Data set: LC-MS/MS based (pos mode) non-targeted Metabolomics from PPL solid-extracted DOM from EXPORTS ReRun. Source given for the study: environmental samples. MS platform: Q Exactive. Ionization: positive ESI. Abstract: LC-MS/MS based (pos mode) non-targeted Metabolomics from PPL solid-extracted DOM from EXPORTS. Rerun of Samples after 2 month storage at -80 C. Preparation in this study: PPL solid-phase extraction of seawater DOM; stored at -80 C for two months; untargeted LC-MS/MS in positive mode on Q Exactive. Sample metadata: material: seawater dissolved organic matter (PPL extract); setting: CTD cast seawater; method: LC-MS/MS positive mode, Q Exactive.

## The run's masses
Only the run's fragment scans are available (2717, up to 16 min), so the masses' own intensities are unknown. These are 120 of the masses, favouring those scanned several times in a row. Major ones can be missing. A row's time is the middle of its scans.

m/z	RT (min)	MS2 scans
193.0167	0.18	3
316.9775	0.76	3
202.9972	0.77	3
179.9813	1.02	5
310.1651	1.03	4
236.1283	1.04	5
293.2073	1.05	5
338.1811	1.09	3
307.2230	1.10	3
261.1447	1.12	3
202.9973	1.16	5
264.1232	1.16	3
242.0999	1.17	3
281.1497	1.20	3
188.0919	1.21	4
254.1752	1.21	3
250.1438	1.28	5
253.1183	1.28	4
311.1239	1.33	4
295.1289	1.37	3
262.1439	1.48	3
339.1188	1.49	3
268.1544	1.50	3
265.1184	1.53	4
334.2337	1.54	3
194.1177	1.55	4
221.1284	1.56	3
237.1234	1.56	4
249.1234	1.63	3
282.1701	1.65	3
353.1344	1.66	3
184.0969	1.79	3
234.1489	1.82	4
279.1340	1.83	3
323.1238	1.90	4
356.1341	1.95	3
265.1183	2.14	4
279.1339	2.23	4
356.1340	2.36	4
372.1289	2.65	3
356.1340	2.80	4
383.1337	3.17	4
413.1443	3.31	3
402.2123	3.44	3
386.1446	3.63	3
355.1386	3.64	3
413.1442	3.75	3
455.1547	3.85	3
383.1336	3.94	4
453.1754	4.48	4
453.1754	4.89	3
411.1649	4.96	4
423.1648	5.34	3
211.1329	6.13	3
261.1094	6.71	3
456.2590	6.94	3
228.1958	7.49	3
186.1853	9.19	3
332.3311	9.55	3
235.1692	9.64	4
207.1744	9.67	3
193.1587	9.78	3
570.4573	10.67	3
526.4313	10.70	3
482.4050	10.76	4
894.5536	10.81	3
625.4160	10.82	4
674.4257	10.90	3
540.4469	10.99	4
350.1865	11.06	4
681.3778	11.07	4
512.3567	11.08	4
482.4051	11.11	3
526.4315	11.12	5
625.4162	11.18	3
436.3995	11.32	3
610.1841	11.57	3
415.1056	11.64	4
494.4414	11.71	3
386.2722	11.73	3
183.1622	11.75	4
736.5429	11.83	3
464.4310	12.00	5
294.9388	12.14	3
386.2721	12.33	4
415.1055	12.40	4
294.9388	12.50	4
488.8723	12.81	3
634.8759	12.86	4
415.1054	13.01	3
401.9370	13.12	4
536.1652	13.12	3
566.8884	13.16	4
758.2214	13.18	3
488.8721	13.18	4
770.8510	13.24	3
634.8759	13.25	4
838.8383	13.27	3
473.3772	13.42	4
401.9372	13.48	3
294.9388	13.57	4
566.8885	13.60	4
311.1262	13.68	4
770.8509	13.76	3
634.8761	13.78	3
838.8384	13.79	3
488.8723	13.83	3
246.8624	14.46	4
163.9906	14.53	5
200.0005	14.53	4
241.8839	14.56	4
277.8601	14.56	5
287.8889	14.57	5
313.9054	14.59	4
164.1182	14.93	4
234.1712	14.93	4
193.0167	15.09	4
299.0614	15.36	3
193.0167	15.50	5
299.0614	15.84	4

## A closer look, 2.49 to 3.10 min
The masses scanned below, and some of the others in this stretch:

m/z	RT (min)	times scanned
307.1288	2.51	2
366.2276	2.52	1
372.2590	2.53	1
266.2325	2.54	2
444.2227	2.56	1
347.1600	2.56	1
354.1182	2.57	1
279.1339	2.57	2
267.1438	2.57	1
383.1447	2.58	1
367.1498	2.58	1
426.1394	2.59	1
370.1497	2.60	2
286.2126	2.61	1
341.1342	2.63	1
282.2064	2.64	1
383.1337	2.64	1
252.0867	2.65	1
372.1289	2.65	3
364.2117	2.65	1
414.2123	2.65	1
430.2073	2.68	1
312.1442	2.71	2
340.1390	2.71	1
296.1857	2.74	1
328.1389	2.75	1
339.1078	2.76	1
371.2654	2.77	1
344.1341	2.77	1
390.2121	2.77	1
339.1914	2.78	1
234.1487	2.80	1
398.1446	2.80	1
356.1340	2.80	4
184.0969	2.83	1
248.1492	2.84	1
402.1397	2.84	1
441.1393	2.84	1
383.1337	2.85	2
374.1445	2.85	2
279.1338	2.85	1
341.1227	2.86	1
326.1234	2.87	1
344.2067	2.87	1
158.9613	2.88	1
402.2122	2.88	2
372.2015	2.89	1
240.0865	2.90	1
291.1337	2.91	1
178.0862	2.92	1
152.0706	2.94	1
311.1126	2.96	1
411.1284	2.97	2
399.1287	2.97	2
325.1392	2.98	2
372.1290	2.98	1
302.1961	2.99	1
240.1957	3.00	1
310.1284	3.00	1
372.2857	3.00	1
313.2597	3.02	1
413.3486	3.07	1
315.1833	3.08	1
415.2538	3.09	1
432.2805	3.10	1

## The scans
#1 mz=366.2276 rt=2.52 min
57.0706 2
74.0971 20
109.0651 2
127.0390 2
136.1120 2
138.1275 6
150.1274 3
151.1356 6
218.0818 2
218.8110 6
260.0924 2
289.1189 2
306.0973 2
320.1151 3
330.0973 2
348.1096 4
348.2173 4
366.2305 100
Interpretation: Best ion formula, uncertain: C20H32NO5+.
Fragment ions:
- 366.2305: precursor
- 348.2173: C20H30NO4+
- 150.1274: C10H16N+
- 138.1275: C9H16N+
- 136.1120: C9H14N+
- 127.0390: C6H7O3+
- 109.0651: C7H9O+
- 74.0971: C4H12N+
- 57.0706: C4H9+

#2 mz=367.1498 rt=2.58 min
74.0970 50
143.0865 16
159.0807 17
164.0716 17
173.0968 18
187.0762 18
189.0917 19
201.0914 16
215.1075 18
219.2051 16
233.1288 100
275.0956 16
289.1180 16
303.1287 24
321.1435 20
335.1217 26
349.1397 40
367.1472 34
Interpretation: Best ion formula, uncertain: C17H23N2O7+. Another ion of the same compound would help confirm this.
Fragment ions:
- 367.1472: precursor
- 349.1397: C17H21N2O6+
- 233.1288: C13H17N2O2+
- 215.1075: C14H15O2+
- 201.0914: C13H13O2+
- 189.0917: C12H13O2+
- 187.0762: C12H11O2+
- 173.0968: C12H13O+
- 164.0716: C9H10NO2+
- 159.0807: C11H11O+
- 143.0865: C11H11+
- 74.0970: C4H12N+

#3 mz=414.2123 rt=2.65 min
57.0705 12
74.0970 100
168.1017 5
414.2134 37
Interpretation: By mass alone: 74.0970 C4H12N+, 57.0705 C4H9+. Formula: undetermined. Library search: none.

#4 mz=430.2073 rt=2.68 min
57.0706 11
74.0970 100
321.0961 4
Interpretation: By mass alone: 74.0970 C4H12N+. Candidate ion formulas, none certain: C20H32NO9+ 0.46. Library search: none.

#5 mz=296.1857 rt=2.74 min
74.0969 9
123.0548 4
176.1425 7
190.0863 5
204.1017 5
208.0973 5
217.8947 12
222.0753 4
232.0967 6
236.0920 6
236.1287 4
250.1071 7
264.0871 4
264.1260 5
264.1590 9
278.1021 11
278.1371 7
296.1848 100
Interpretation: Best ion formula, uncertain: C16H26NO4+.

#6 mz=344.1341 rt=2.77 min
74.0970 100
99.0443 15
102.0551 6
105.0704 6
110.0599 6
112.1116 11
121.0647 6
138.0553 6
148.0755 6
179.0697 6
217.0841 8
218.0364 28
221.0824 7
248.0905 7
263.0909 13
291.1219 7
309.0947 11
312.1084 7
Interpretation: Best ion formula, uncertain: C15H22NO8+.
Fragment ions:
- 312.1084: C14H18NO7+
- 221.0824: C12H13O4+
- 148.0755: C9H10NO+
- 138.0553: C7H8NO2+
- 121.0647: C8H9O+
- 112.1116: C7H14N+
- 110.0599: C6H8NO+
- 105.0704: C8H9+
- 102.0551: C4H8NO2+
- 99.0443: C5H7O2+
- 74.0970: C4H12N+

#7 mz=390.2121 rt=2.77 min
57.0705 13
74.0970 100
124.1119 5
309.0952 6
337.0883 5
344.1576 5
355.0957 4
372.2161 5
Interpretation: By mass alone: 74.0970 C4H12N+, 57.0705 C4H9+. Candidate ion formulas, none certain: C18H32NO8+ 0.63. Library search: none.

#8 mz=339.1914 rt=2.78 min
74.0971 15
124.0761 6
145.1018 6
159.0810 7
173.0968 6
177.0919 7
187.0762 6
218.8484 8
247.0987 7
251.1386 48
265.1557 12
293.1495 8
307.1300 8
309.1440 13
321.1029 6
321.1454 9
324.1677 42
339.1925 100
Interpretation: Mass differences fit C2H6O to 293.1495. By mass alone: 145.1018 C11H13+, 124.0761 C7H10NO+, 74.0971 C4H12N+. Formula: undetermined. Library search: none.

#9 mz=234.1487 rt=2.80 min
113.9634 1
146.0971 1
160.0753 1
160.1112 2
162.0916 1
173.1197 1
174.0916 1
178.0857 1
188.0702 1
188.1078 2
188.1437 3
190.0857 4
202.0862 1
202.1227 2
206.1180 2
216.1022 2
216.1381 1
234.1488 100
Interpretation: Composition C14H20NO2+; not identified further.
Fragment ions:
- 234.1488: precursor
- 216.1381: C14H18NO+
- 206.1180: C12H16NO2+
- 202.1227: C13H16NO+
- 188.1437: C13H18N+
- 188.1078: C12H14NO+
- 174.0916: C11H12NO+
- 173.1197: C12H15N+•
- 162.0916: C10H12NO+
- 160.0753: C10H10NO+
- 146.0971: C10H12N+

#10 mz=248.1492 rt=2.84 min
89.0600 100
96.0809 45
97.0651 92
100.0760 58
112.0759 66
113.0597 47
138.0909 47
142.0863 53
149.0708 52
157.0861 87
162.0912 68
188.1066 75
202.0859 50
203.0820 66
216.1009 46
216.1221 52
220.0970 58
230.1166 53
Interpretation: Ion C11H22NO5+, likely [M+H]+ of C11H21NO5; structure open.
Fragment ions:
- 162.0912: C10H12NO+
- 157.0861: C8H13O3+
- 142.0863: C7H12NO2+
- 138.0909: C8H12NO+
- 113.0597: C6H9O2+
- 112.0759: C6H10NO+
- 100.0760: C5H10NO+
- 97.0651: C6H9O+
- 96.0809: C6H10N+
- 89.0600: C4H9O2+

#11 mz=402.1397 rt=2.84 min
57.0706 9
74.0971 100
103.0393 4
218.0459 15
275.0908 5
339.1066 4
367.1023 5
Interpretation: Best ion formula, uncertain: C17H24NO10+. Another ion of the same compound would help confirm this.
Fragment ions:
- 218.0459: C11H8NO4+
- 103.0393: C4H7O3+
- 57.0706: C4H9+

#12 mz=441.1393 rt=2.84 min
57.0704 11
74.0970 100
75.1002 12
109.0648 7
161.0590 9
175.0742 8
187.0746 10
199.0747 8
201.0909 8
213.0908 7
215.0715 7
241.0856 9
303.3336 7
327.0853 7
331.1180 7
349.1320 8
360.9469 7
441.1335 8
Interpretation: By mass alone: 109.0648 C7H9O+, 74.0970 C4H12N+, 57.0704 C4H9+. Formula: undetermined. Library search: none.

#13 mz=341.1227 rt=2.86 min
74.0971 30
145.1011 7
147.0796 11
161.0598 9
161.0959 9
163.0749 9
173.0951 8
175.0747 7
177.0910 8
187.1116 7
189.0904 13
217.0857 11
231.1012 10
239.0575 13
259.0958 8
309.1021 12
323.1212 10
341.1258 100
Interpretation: Best ion formula, uncertain: C16H21O8+. A better scan would help confirm this.
Fragment ions:
- 341.1258: precursor
- 217.0857: C13H13O3+
- 187.1116: C13H15O+
- 177.0910: C11H13O2+
- 163.0749: C10H11O2+
- 161.0959: C11H13O+
- 161.0598: C10H9O2+
- 145.1011: C11H13+

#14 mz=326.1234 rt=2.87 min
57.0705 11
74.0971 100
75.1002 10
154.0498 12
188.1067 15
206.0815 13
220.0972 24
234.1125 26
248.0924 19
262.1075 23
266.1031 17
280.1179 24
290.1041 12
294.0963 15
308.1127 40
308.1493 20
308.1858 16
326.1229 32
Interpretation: Ion C15H20NO7+, likely [M+H]+ of C15H19NO7; structure open.
Fragment ions:
- 326.1229: precursor
- 290.1041: C15H16NO5+
- 280.1179: C14H18NO5+
- 266.1031: C13H16NO5+
- 262.1075: C14H16NO4+
- 248.0924: C13H14NO4+
- 234.1125: C13H16NO3+
- 220.0972: C12H14NO3+
- 206.0815: C11H12NO3+
- 188.1067: C12H14NO+
- 154.0498: C7H8NO3+
- 74.0971: C4H12N+
- 57.0705: C4H9+

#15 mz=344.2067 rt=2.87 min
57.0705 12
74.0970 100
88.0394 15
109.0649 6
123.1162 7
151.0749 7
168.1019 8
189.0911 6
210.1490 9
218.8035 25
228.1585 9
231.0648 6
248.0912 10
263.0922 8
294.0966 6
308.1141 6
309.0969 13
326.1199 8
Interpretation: Best ion formula, uncertain: C17H30NO6+. A better scan would help confirm this.
Fragment ions:
- 210.1490: C12H20NO2+
- 189.0911: C12H13O2+
- 168.1019: C9H14NO2+
- 151.0749: C9H11O2+
- 123.1162: C9H15+
- 109.0649: C7H9O+
- 88.0394: C3H6NO2+
- 74.0970: C4H12N+
- 57.0705: C4H9+

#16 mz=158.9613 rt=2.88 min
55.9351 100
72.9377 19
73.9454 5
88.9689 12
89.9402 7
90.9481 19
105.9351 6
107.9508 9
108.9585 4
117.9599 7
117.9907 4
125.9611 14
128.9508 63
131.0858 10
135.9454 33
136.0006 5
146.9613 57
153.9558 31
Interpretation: Reads as salt cluster ion.

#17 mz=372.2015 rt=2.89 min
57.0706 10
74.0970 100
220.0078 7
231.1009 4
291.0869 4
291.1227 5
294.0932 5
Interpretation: Best ion formula, uncertain: C18H30NO7+.
Fragment ions:
- 291.1227: C16H19O5+
- 74.0970: C4H12N+
- 57.0706: C4H9+

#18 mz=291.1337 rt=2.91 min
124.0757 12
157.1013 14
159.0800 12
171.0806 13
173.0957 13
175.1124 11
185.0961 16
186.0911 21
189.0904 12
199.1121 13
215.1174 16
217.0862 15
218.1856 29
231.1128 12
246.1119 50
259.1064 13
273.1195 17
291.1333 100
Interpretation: Composition C15H19N2O4+; not identified further.
Fragment ions:
- 291.1333: precursor
- 231.1128: C13H15N2O2+
- 217.0862: C13H13O3+
- 199.1121: C14H15O+
- 186.0911: C12H12NO+
- 185.0961: C13H13O+
- 175.1124: C12H15O+
- 173.0957: C12H13O+
- 171.0806: C12H11O+
- 159.0800: C11H11O+
- 157.1013: C12H13+
- 124.0757: C7H10NO+

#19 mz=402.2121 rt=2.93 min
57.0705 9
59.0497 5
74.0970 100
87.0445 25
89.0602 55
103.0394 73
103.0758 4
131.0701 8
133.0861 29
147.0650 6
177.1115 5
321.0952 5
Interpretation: Best ion formula, uncertain: C19H32NO8+.
Fragment ions:
- 147.0650: C6H11O4+
- 133.0861: C6H13O3+
- 131.0701: C6H11O3+
- 103.0758: C5H11O2+
- 103.0394: C4H7O3+
- 89.0602: C4H9O2+
- 87.0445: C4H7O2+
- 74.0970: C4H12N+
- 59.0497: C3H7O+
- 57.0705: C4H9+

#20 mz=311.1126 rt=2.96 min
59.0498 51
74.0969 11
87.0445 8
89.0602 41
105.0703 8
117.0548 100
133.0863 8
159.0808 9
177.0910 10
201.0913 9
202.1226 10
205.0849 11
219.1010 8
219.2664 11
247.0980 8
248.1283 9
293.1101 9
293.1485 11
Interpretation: Ion C15H19O7+, likely [M+H]+ of C15H18O7; structure open.
Fragment ions:
- 247.0980: C14H15O4+
- 201.0913: C13H13O2+
- 177.0910: C11H13O2+
- 159.0808: C11H11O+
- 133.0863: C6H13O3+
- 117.0548: C5H9O3+
- 105.0703: C8H9+
- 89.0602: C4H9O2+
- 87.0445: C4H7O2+
- 59.0498: C3H7O+

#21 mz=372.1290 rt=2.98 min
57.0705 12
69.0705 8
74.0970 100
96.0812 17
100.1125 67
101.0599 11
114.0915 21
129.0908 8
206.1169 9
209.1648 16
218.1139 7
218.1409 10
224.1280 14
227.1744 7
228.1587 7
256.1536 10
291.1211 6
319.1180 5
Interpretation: Best ion formula, uncertain: C16H22NO9+.
Fragment ions:
- 224.1280: C12H18NO3+
- 129.0908: C7H13O2+
- 114.0915: C6H12NO+
- 101.0599: C5H9O2+
- 100.1125: C6H14N+
- 96.0812: C6H10N+
- 74.0970: C4H12N+
- 69.0705: C5H9+
- 57.0705: C4H9+

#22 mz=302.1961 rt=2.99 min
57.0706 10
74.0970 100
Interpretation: Best ion formula, uncertain: C15H28NO5+.
Fragment ions:
- 74.0970: C4H12N+
- 57.0706: C4H9+

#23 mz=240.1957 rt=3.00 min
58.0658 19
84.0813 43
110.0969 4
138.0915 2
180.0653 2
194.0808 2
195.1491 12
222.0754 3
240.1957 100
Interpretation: Best ion formula, uncertain: C14H26NO2+.
Fragment ions:
- 240.1957: precursor
- 138.0915: C8H12NO+
- 110.0969: C7H12N+
- 84.0813: C5H10N+
- 58.0658: C3H8N+

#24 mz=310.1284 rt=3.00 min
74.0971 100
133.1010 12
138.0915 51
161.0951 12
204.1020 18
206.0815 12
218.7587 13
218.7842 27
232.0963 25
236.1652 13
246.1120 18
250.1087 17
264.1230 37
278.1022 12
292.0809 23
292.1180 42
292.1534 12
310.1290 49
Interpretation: Ion C15H20NO6+, likely [M+H]+ of C15H19NO6; structure open.
Fragment ions:
- 310.1290: precursor
- 292.1180: C15H18NO5+
- 278.1022: C14H16NO5+
- 264.1230: C14H18NO4+
- 250.1087: C13H16NO4+
- 206.0815: C11H12NO3+
- 204.1020: C12H14NO2+
- 138.0915: C8H12NO+
- 133.1010: C10H13+
- 74.0971: C4H12N+

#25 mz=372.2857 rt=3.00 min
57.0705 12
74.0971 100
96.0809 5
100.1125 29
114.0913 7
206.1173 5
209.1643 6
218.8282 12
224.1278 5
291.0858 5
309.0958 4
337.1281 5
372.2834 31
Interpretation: Ion C19H38N3O4+, likely [M+H]+ of C19H37N3O4; structure open. A better scan would help confirm this.
Fragment ions:
- 372.2834: precursor
- 114.0913: C6H12NO+
- 100.1125: C6H14N+
- 96.0809: C6H10N+
- 74.0971: C4H12N+
- 57.0705: C4H9+

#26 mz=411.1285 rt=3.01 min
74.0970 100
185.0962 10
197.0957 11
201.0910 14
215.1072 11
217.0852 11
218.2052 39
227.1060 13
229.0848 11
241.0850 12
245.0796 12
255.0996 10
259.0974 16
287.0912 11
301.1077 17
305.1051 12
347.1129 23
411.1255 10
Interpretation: Best ion formula, uncertain: C19H23O10+. A better scan would help confirm this.

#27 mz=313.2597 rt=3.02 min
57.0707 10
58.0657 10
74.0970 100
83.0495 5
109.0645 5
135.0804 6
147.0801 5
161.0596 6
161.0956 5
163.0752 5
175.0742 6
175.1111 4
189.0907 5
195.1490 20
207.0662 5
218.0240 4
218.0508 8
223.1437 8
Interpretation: By mass alone: 74.0970 C4H12N+, 58.0657 C3H8N+. Formula: undetermined. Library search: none.

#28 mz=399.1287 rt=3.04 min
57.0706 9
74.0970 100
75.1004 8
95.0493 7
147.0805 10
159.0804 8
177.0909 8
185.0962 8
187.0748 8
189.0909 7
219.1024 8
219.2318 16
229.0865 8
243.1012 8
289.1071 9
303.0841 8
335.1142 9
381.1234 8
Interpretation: Ion C18H23O10+, likely [M+H]+ of C18H22O10; structure open. Much of the strong signal is not assigned to this ion.

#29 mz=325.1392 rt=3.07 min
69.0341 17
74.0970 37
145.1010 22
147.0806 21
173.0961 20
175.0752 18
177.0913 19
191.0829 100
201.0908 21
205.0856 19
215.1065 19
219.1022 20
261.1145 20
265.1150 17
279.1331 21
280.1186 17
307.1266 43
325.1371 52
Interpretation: Mass differences fit CH3NO to 280.1186. By mass alone: 173.0961 C12H13O+, 147.0806 C10H11O+, 74.0970 C4H12N+, 69.0341 C4H5O+. Formula: undetermined. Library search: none.

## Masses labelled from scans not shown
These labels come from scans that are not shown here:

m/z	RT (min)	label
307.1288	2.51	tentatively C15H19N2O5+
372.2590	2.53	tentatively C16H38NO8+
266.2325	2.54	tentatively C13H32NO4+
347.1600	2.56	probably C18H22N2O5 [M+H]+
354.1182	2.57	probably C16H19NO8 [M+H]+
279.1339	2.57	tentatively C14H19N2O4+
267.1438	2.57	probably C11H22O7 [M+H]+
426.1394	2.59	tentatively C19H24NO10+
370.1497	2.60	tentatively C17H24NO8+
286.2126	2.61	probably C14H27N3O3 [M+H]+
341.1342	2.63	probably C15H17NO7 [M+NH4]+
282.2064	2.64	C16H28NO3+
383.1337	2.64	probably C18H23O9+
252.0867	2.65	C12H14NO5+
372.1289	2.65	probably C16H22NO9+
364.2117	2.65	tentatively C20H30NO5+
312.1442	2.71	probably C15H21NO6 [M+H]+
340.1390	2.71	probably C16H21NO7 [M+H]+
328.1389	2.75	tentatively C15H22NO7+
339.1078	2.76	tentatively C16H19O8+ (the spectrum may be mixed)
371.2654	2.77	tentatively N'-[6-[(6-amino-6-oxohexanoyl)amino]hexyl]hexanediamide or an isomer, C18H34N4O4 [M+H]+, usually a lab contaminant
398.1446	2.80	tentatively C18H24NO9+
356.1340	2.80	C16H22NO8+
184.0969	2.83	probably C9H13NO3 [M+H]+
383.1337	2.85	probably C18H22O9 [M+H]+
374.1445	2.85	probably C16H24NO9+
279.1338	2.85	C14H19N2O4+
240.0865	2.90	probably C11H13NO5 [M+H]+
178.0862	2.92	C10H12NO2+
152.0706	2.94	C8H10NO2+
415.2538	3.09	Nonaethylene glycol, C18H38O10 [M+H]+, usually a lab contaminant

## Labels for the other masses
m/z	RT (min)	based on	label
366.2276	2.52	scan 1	tentatively C20H32NO5+
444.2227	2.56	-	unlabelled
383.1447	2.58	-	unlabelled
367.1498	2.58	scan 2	tentatively C17H23N2O7+
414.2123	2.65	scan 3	unlabelled
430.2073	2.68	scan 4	unlabelled
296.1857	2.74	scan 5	tentatively C16H26NO4+
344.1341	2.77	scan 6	tentatively C15H22NO8+
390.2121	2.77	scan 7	unlabelled
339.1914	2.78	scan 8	unlabelled
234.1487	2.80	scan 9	C14H20NO2+
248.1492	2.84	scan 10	probably C11H21NO5 [M+H]+
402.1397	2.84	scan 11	tentatively C17H24NO10+
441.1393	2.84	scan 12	unlabelled
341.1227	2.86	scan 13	tentatively C16H21O8+
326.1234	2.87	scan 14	probably C15H19NO7 [M+H]+
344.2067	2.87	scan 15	tentatively C17H30NO6+
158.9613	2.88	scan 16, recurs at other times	probably a salt cluster ion (perhaps background, or a peak's tail)
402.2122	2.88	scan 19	tentatively C19H32NO8+
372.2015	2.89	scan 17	tentatively C18H30NO7+
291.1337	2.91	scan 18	C15H19N2O4+
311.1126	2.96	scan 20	probably C15H18O7 [M+H]+
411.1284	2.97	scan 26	tentatively C19H23O10+
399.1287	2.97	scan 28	probably C18H22O10 [M+H]+ (the spectrum may be mixed)
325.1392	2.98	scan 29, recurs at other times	unlabelled (perhaps background, or a peak's tail)
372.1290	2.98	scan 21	tentatively C16H22NO9+
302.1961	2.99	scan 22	tentatively C15H28NO5+
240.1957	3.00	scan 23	tentatively C14H26NO2+
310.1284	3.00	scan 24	probably C15H19NO6 [M+H]+
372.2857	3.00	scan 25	probably C19H37N3O4 [M+H]+
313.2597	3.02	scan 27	unlabelled
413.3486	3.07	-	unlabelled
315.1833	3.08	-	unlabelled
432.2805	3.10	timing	probably [M+NH4]+ of the molecule that gives 415.2538 (Nonaethylene glycol), usually a lab contaminant

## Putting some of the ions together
- At 3.09 min, 2 masses probably come from one molecule, Nonaethylene glycol (C18H38O10), usually a lab contaminant: 415.2538 [M+H]+ and 432.2805 [M+NH4]+.